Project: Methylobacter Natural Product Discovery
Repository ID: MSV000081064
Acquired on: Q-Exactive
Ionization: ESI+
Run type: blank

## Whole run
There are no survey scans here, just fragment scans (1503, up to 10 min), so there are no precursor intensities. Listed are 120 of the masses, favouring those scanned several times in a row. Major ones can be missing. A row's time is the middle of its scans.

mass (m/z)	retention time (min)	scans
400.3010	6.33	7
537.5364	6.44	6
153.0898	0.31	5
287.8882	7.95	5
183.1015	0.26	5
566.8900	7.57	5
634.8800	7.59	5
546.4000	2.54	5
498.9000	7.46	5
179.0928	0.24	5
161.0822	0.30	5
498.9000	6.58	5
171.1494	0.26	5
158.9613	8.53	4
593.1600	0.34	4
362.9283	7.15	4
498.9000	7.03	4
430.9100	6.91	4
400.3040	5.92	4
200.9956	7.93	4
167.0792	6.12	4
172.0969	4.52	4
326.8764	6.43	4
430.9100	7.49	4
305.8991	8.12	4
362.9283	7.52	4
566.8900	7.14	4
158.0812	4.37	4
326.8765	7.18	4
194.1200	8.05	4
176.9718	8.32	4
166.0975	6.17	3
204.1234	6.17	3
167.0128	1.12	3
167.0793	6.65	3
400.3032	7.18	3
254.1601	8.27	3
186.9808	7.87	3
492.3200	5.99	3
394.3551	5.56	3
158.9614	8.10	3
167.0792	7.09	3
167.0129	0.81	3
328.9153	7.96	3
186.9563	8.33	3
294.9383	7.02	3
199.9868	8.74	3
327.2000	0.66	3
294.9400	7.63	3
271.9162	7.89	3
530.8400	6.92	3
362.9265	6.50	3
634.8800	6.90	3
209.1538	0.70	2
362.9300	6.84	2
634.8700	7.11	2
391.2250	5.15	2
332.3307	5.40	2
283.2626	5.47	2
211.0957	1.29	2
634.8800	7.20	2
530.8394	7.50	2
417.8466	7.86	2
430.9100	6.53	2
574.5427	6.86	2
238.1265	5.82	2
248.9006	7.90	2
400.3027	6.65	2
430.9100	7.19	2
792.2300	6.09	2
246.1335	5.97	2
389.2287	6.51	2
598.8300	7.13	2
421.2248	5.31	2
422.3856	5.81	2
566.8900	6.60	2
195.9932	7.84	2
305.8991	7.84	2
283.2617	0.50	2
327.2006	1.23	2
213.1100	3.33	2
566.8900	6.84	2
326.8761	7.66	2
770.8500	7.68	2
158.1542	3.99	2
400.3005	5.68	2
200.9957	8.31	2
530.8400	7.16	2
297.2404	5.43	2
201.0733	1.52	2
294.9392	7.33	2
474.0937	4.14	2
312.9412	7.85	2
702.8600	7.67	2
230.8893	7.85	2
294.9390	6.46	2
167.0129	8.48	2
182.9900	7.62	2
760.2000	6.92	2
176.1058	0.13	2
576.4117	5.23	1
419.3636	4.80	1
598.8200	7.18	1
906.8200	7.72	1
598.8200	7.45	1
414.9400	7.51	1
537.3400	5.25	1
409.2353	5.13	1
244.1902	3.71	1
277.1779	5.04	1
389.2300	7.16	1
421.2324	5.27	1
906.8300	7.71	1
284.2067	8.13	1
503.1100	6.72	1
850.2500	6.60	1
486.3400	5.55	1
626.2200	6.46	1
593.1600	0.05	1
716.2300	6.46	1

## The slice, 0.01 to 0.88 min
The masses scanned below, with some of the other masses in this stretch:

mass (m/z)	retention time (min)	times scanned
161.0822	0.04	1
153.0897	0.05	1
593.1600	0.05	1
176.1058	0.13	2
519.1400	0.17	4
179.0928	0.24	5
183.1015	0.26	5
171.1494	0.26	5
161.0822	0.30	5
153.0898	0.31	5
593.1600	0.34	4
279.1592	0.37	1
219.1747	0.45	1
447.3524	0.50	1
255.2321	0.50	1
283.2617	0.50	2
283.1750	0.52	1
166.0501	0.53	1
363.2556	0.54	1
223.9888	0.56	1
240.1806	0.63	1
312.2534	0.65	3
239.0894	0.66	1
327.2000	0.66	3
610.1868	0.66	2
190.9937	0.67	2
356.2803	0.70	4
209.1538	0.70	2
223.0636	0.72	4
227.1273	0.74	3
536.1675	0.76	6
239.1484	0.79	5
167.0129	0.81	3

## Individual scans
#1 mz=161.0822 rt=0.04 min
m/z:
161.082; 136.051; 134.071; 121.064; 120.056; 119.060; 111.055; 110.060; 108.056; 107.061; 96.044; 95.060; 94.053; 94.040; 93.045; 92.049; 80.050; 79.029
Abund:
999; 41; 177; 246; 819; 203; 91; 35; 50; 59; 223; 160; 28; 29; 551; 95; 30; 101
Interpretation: Ion formula C8H9N4+; adduct and structure open.
Annotated peaks: 161.082 = C8H9N4+ (precursor); 134.071 = C7H8N3+ (loss of HCN); 120.056 = C6H6N3+ (loss of C2H3N); 119.060 = C7H7N2+ (loss of CH2N2); 108.056 = C5H6N3+ (loss of C3H3N); 107.061 = C6H7N2+ (loss of C2H2N2); 95.060 = C5H7N2+ (loss of C3H2N2); 93.045 = C5H5N2+ (loss of C3H4N2); 92.049 = C6H6N+ (loss of C2H3N3); 79.029 = C4H3N2+ (loss of C4H6N2)

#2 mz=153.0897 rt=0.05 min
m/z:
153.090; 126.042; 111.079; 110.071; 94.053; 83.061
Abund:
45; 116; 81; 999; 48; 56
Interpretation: Ion formula probably C9H13O2+.
Annotated peaks: 153.090 = C9H13O2+ (precursor); 111.079 = C7H11O+ (loss of C2H2O)
Candidates for C9H12O2 [M+H]+, with the chance of each: 3,5-Dimethoxytoluene, COc1cc(C)cc(OC)c1 18%; Trimethylhydroquinone, Cc1cc(O)c(C)c(C)c1O 7%; 4-methyl-2-propylcyclopent-4-ene-1,3-dione, CCCC1C(=O)C=C(C)C1=O 7%; 1-(5-methoxycyclohexa-1,4-dien-1-yl)ethanone, COC1=CCC=C(C(C)=O)C1 5%; none of these 63%

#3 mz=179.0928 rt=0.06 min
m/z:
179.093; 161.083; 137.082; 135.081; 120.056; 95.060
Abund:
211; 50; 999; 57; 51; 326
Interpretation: Likely formula C8H10N4O ([M+H]+, ion C8H11N4O+).
Annotated peaks: 179.093 = C8H11N4O+ (precursor); 161.083 = C8H9N4+ (loss of H2O); 137.082 = C6H9N4+ (loss of C2H2O); 120.056 = C6H6N3+ (loss of C2H5NO); 95.060 = C5H7N2+ (loss of C3H4N2O)

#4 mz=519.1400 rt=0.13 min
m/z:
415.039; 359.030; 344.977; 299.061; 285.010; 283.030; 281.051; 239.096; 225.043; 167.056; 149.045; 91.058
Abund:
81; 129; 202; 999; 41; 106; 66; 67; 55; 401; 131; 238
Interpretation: Likely siloxane background ion.

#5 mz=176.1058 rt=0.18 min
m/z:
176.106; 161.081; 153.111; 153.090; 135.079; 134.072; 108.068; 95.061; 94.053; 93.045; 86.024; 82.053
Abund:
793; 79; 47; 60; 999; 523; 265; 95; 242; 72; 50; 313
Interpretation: Ion formula C9H15NNaO+; adduct and structure open. Another ion of the same compound would help confirm this.

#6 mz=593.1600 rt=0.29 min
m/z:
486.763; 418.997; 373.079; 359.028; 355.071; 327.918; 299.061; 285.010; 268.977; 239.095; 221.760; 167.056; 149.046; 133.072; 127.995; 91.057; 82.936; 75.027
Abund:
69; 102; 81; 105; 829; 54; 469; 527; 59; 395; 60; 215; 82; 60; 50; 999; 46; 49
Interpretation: Likely siloxane background ion.

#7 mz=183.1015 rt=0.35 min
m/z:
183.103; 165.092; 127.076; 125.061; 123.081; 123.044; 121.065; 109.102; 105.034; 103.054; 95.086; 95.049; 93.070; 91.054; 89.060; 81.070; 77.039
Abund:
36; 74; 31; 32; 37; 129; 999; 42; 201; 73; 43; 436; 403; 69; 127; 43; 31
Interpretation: Likely formula C10H14O3 ([M+H]+, ion C10H15O3+).
Annotated peaks: 183.103 = C10H15O3+ (precursor); 165.092 = C10H13O2+ (loss of H2O); 123.044 = C7H7O2+ (loss of C3H8O); 121.065 = C8H9O+ (loss of C2H6O2); 109.102 = C8H13+ (loss of C2H2O3); 105.034 = C7H5O+; 103.054 = C8H7+; 95.086 = C7H11+ (loss of C3H4O3); 95.049 = C6H7O+ (loss of C4H8O2); 93.070 = C7H9+ (loss of C3H6O3); 91.054 = C7H7+ (loss of C3H8O3); 89.060 = C4H9O2+ (loss of C6H6O); 81.070 = C6H9+ (loss of C4H6O3)
Candidates for C10H14O3 [M+H]+, with the chance of each: 2-(2-phenoxyethoxy)ethanol, OCCOCCOc1ccccc1 10%; none of these 90%

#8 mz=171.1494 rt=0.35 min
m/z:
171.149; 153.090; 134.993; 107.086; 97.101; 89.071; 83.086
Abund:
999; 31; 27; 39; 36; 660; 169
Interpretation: Likely formula C9H18N2O ([M+H]+, ion C9H19N2O+).
Annotated peaks: 171.149 = C9H19N2O+ (precursor); 107.086 = C8H11+; 97.101 = C7H13+ (loss of C2H6N2O); 89.071 = C3H9N2O+ (loss of C6H10); 83.086 = C6H11+ (loss of C3H8N2O)
Candidates for C9H18N2O [M+H]+, with the chance of each: 3-Cyclohexyl-1,1-dimethylurea, CN(C)C(=O)NC1CCCCC1 25%; 1-Cyclohexyl-3-ethylurea, CCNC(=O)NC1CCCCC1 5%; none of these 70%

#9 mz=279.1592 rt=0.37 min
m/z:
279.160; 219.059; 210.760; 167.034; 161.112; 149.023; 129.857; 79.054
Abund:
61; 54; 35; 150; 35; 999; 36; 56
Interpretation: Likely formula C16H22O4 ([M+H]+, ion C16H23O4+). Likely class: Benzene and substituted derivatives.
Annotated peaks: 279.160 = C16H23O4+ (precursor); 167.034 = C8H7O4+ (loss of C8H16); 149.023 = C8H5O3+ (loss of C8H18O); 79.054 = C6H7+

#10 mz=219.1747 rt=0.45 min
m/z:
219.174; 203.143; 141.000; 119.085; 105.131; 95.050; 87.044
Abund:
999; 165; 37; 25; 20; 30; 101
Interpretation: Ion formula probably C15H23O+.
Annotated peaks: 219.174 = C15H23O+ (precursor); 203.143 = C14H19O+ (loss of CH4); 119.085 = C9H11+ (loss of C6H12O); 95.050 = C6H7O+ (loss of C9H16)

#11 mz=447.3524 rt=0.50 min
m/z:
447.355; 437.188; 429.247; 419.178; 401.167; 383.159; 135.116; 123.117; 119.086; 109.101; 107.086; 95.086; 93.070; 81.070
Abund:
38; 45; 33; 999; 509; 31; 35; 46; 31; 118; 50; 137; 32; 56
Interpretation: Fragments with one fitting formula: 109.101 C8H13+, 81.070 C6H9+.

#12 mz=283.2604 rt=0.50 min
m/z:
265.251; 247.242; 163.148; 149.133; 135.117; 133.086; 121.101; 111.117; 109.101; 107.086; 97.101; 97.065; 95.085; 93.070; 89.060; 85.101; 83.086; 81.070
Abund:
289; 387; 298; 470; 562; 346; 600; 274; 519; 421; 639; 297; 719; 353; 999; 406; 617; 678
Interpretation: Ion formula C18H35O2+; adduct and structure open.
Annotated peaks: 265.251 = C18H33O+ (loss of H2O); 247.242 = C18H31+ (loss of 2 H2O); 149.133 = C11H17+; 135.117 = C10H15+; 121.101 = C9H13+; 111.117 = C8H15+ (loss of C10H20O2); 109.101 = C8H13+ (loss of C10H22O2); 107.086 = C8H11+; 97.101 = C7H13+ (loss of C11H22O2); 97.065 = C6H9O+ (loss of C12H26O); 95.085 = C7H11+ (loss of C11H24O2); 93.070 = C7H9+; 85.101 = C6H13+ (loss of C12H22O2); 83.086 = C6H11+; 81.070 = C6H9+

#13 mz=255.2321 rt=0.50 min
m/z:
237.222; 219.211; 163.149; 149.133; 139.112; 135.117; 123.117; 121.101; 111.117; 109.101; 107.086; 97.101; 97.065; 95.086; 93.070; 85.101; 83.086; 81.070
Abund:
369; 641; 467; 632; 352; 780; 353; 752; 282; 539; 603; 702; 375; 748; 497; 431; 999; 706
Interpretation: Ion formula C16H31O2+; adduct and structure open. Likely class: Fatty Acyls.
Annotated peaks: 237.222 = C16H29O+ (loss of H2O); 219.211 = C16H27+ (loss of 2 H2O); 139.112 = C9H15O+ (loss of C7H16O); 135.117 = C10H15+; 123.117 = C9H15+ (loss of C7H16O2); 121.101 = C9H13+; 111.117 = C8H15+ (loss of C8H16O2); 109.101 = C8H13+ (loss of C8H18O2); 107.086 = C8H11+; 97.101 = C7H13+ (loss of C9H18O2); 97.065 = C6H9O+ (loss of C10H22O); 95.086 = C7H11+ (loss of C9H20O2); 93.070 = C7H9+; 85.101 = C6H13+ (loss of C10H18O2); 83.086 = C6H11+ (loss of C10H20O2); 81.070 = C6H9+ (loss of C10H22O2)

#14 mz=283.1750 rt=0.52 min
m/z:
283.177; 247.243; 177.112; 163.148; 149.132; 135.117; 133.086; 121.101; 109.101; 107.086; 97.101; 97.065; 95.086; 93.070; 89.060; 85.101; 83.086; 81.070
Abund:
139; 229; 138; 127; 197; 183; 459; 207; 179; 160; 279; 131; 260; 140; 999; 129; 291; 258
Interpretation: Ion formula probably C12H27O7+.
Annotated peaks: 283.177 = C12H27O7+ (precursor); 177.112 = C8H17O4+ (loss of C4H10O3); 149.132 = C11H17+; 135.117 = C10H15+; 133.086 = C6H13O3+ (loss of C6H14O4); 121.101 = C9H13+; 109.101 = C8H13+; 107.086 = C8H11+; 97.101 = C7H13+; 97.065 = C6H9O+; 95.086 = C7H11+; 93.070 = C7H9+; 89.060 = C4H9O2+ (loss of C8H18O5); 85.101 = C6H13+ (loss of C6H14O7); 83.086 = C6H11+; 81.070 = C6H9+
Candidates for C12H26O7 [M+H]+, with the chance of each: Hexaethylene glycol, OCCOCCOCCOCCOCCOCCO 26%; none of these 74%

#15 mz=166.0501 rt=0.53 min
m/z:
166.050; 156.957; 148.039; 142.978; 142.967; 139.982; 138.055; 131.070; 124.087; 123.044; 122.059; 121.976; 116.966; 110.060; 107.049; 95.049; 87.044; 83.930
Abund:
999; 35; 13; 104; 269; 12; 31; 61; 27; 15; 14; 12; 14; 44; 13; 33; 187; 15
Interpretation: Ion formula probably C8H8NO3+.

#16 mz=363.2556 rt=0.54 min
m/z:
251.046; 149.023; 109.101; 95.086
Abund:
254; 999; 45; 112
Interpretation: Likely formula C22H34O4 ([M+H]+, ion C22H35O4+). Likely class: Benzene and substituted derivatives.
Annotated peaks: 149.023 = C8H5O3+; 109.101 = C8H13+; 95.086 = C7H11+
Candidates for C22H34O4 [M+H]+, with the chance of each: Diheptyl phthalate, CCCCCCCOC(=O)c1ccccc1C(=O)OCCCCCCC 9%; 2-tetradecoxycarbonylbenzoic acid, CCCCCCCCCCCCCCOC(=O)c1ccccc1C(=O)O 5%; Diisoheptyl phthalate, CC(C)CCCCOC(=O)c1ccccc1C(=O)OCCCCC(C)C 4%; none of these 82%

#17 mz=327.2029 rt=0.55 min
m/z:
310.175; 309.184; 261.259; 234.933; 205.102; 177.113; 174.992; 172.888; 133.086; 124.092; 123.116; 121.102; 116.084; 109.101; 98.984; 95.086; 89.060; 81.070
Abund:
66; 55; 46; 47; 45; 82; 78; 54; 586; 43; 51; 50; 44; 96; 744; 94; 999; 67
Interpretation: [M+H]+ of C14H30O8, probably heptaethylene glycol, OCCOCCOCCOCCOCCOCCOCCO. Likely class: Organooxygen compounds. A better scan would help confirm this.
Annotated peaks: 177.113 = C8H17O4+ from *CCOCCOCCOCCO; 133.086 = C6H13O3+ from *CCOCCOCCO; 123.116 = C9H15+; 121.102 = C9H13+; 109.101 = C8H13+; 95.086 = C7H11+; 89.060 = C4H9O2+ from *CCOCCO; 81.070 = C6H9+
Candidates for C14H30O8 [M+H]+, with the chance of each: heptaethylene glycol, OCCOCCOCCOCCOCCOCCOCCO 84%; none of these 16%

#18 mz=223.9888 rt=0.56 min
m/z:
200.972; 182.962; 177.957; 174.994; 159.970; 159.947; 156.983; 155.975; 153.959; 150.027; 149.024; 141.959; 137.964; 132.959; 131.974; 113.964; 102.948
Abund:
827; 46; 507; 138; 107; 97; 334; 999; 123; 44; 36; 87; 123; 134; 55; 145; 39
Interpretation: Likely inorganic or metal-containing ion.

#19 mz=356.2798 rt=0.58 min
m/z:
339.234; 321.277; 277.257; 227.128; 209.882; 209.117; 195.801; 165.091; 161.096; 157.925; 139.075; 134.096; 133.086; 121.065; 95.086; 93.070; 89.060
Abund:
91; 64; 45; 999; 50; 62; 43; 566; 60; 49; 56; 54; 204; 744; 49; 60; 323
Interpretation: Tentatively CC(C)(C)CC(C)(C)c1ccc(OCCOCCOCCO)cc1 or a related isomer (C20H34O4, [M+NH4]+).
Annotated peaks: 227.128 = C12H19O4+ (loss of C8H19N); 165.091 = C10H13O2+; 161.096 = C11H13O+; 139.075 = C8H11O2+; 121.065 = C8H9O+; 95.086 = C7H11+; 93.070 = C7H9+
Candidates for C20H34O4 [M+NH4]+, with the chance of each: CC(C)(C)CC(C)(C)c1ccc(OCCOCCOCCO)cc1 37%; CCCCCC(C)(C)c1ccc(OCCOCCOCCO)cc1 6%; none of these 57%

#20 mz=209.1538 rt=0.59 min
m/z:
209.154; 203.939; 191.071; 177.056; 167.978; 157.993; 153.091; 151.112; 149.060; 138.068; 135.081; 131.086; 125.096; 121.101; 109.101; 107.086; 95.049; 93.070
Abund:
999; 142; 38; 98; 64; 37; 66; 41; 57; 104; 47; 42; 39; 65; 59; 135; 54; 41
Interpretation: Ion formula C13H21O2+; adduct and structure open.
Annotated peaks: 209.154 = C13H21O2+ (precursor); 153.091 = C9H13O2+ (loss of C4H8); 151.112 = C10H15O+ (loss of C3H6O); 135.081 = C9H11O+ (loss of C4H10O); 131.086 = C10H11+; 125.096 = C8H13O+ (loss of C5H8O); 121.101 = C9H13+ (loss of C4H8O2); 109.101 = C8H13+ (loss of C5H8O2); 107.086 = C8H11+ (loss of C5H10O2); 95.049 = C6H7O+ (loss of C7H14O); 93.070 = C7H9+ (loss of C6H12O2)

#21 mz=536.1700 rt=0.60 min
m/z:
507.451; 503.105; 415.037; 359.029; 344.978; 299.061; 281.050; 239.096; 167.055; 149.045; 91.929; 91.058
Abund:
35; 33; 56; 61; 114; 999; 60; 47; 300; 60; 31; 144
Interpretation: Likely siloxane background ion.

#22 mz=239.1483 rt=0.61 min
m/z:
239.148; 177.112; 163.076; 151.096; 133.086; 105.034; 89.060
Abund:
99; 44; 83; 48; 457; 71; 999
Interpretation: Likely pentaethylene glycol, OCCOCCOCCOCCOCCO or a close isomer (C10H22O6, [M+H]+). Likely class: Organooxygen compounds.
Annotated peaks: 239.148 = C10H23O6+ (precursor); 177.112 = C8H17O4+ (loss of C2H6O2); 151.096 = C6H15O4+ (loss of C4H8O2); 133.086 = C6H13O3+ (loss of C4H10O3); 105.034 = C7H5O+; 89.060 = C4H9O2+ (loss of C6H14O4)
Candidates for C10H22O6 [M+H]+, with the chance of each: pentaethylene glycol, OCCOCCOCCOCCOCCO 42%; none of these 58%

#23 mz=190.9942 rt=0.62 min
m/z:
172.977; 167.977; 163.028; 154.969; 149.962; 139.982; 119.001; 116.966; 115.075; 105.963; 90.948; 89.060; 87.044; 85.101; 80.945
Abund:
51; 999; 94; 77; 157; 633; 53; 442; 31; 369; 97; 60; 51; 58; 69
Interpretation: Likely inorganic or metal-containing ion.

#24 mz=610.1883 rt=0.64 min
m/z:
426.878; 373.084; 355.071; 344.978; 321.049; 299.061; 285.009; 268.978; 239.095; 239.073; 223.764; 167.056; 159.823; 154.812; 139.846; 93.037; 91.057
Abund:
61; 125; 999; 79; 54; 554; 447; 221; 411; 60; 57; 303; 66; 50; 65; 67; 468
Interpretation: Likely siloxane background ion.

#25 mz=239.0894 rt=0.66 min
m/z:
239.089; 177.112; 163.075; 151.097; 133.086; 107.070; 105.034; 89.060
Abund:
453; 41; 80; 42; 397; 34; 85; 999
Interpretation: Tentatively Lactone G (AA-DEG), O=C1CCCCC(=O)OCCOCCO1 (C10H16O5, [M+Na]+). Another ion of the same compound would help confirm this.
Annotated peaks: 239.089 = C10H16NaO5+ (precursor); 163.075 = C10H11O2+; 151.097 = C6H15O4+ (loss of C4HNaO); 133.086 = C6H13O3+ (loss of C4H3NaO2); 105.034 = C7H5O+; 89.060 = C4H9O2+ (loss of C6H7NaO3)

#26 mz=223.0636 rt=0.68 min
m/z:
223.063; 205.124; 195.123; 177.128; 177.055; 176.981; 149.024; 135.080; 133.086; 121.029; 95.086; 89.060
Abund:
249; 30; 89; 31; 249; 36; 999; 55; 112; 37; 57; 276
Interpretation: Fragments with one fitting formula: 95.086 C7H11+, 89.060 C4H9O2+. Commonly read as 89.060 (polyethylene glycol unit), though other structures fit.

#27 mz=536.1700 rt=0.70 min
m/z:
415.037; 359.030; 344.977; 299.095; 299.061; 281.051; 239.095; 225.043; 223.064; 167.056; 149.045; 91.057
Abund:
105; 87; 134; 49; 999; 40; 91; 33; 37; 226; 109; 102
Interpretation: Likely siloxane background ion.

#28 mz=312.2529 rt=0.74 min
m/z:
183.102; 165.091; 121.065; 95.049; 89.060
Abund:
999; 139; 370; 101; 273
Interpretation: Tentatively NP-40, CC(C)(C)CC(C)(C)c1ccc(OCCOCCO)cc1 (C18H30O3, [M+NH4]+).
Annotated peaks: 183.102 = C10H15O3+ (loss of C8H19N); 165.091 = C10H13O2+; 121.065 = C8H9O+; 95.049 = C6H7O+
Candidates for C18H30O3 [M+NH4]+, with the chance of each: NP-40, CC(C)(C)CC(C)(C)c1ccc(OCCOCCO)cc1 61%; none of these 39%

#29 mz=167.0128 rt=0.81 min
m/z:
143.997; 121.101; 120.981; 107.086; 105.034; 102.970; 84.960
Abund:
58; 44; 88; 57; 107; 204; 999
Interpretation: Likely inorganic or metal-containing ion.

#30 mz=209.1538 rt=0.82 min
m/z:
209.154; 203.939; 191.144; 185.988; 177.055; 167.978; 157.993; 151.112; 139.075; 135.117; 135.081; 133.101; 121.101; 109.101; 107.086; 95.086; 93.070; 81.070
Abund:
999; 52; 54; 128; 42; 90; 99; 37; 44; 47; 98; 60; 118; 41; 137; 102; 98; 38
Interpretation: Likely formula C13H20O2 ([M+H]+, ion C13H21O2+).
Annotated peaks: 209.154 = C13H21O2+ (precursor); 191.144 = C13H19O+ (loss of H2O); 151.112 = C10H15O+ (loss of C3H6O); 139.075 = C8H11O2+ (loss of C5H10); 135.117 = C10H15+ (loss of C3H6O2); 135.081 = C9H11O+ (loss of C4H10O); 133.101 = C10H13+ (loss of C3H8O2); 121.101 = C9H13+ (loss of C4H8O2); 109.101 = C8H13+ (loss of C5H8O2); 107.086 = C8H11+ (loss of C5H10O2); 95.086 = C7H11+ (loss of C6H10O2); 93.070 = C7H9+ (loss of C6H12O2); 81.070 = C6H9+ (loss of C7H12O2)
Candidates for C13H20O2 [M+H]+, with the chance of each: CC(=O)C=CC12OC1(C)CCCC2(C)C 17%; none of these 83%

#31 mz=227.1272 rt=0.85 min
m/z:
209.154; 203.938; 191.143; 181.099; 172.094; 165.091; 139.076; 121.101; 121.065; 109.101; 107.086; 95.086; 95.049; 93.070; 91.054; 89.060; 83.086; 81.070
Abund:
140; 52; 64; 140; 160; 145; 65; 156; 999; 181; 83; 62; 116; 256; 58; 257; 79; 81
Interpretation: Likely formula C12H18O4 ([M+H]+, ion C12H19O4+).
Annotated peaks: 165.091 = C10H13O2+ (loss of C2H6O2); 139.076 = C8H11O2+ (loss of C4H8O2); 121.101 = C9H13+ (loss of C3H6O4); 121.065 = C8H9O+ (loss of C4H10O3); 109.101 = C8H13+ (loss of C4H6O4); 107.086 = C8H11+ (loss of C4H8O4); 95.086 = C7H11+ (loss of C5H8O4); 95.049 = C6H7O+ (loss of C6H12O3); 93.070 = C7H9+ (loss of C5H10O4); 91.054 = C7H7+ (loss of C5H12O4); 89.060 = C4H9O2+ (loss of C8H10O2); 83.086 = C6H11+ (loss of C6H8O4); 81.070 = C6H9+ (loss of C6H10O4)
Candidates for C12H18O4 [M+H]+, with the chance of each: 2-[2-(2-phenoxyethoxy)ethoxy]ethanol, OCCOCCOCCOc1ccccc1 33%; none of these 67%

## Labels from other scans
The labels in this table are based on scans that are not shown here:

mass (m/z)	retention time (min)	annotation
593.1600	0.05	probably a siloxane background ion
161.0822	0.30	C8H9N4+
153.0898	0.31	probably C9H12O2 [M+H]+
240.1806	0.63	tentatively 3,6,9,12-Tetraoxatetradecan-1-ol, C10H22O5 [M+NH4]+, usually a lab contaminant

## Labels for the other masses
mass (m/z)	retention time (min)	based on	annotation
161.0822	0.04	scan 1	C8H9N4+
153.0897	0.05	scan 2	tentatively C9H13O2+
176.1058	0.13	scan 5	probably C9H15NNaO+
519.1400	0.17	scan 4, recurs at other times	probably a siloxane background ion (perhaps background, or a peak's tail)
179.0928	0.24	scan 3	probably C8H10N4O [M+H]+
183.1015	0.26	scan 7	probably C10H14O3 [M+H]+
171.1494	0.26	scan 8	probably C9H18N2O [M+H]+
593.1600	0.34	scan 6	probably a siloxane background ion
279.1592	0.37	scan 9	probably C16H22O4 [M+H]+
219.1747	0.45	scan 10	tentatively C15H23O+
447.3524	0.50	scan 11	unassigned
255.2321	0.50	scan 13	C16H31O2+
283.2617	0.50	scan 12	C18H35O2+
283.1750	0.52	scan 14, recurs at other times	tentatively C12H27O7+ (perhaps background, or a peak's tail)
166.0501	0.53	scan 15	tentatively C8H8NO3+
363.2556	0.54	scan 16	probably C22H34O4 [M+H]+
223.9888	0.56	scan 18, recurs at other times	probably an inorganic or metal-containing ion (perhaps background, or a peak's tail)
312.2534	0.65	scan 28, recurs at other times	tentatively NP-40, C18H30O3 [M+NH4]+, usually a lab contaminant (perhaps background, or a peak's tail)
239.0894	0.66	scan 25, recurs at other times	tentatively Lactone G (AA-DEG), C10H16O5 [M+Na]+, usually a lab contaminant (perhaps background, or a peak's tail)
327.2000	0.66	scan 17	likely heptaethylene glycol, C14H30O8 [M+H]+, usually a lab contaminant
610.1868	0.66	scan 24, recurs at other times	probably a siloxane background ion (perhaps background, or a peak's tail)
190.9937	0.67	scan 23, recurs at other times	probably an inorganic or metal-containing ion (perhaps background, or a peak's tail)
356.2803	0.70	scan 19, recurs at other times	tentatively CC(C)(C)CC(C)(C)c1ccc(OCCOCCOCCO)cc1 or an isomer, C20H34O4 [M+NH4]+, usually a lab contaminant (perhaps background, or a peak's tail)
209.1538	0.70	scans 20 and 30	probably C13H20O2 [M+H]+
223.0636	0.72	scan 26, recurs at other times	unassigned (perhaps background, or a peak's tail)
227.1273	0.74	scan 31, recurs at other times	probably C12H18O4 [M+H]+ (perhaps background, or a peak's tail)
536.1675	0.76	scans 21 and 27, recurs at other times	probably a siloxane background ion (perhaps background, or a peak's tail)
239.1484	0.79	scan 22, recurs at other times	likely pentaethylene glycol or an isomer, C10H22O6 [M+H]+, usually a lab contaminant (perhaps background, or a peak's tail)
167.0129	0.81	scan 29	probably an inorganic or metal-containing ion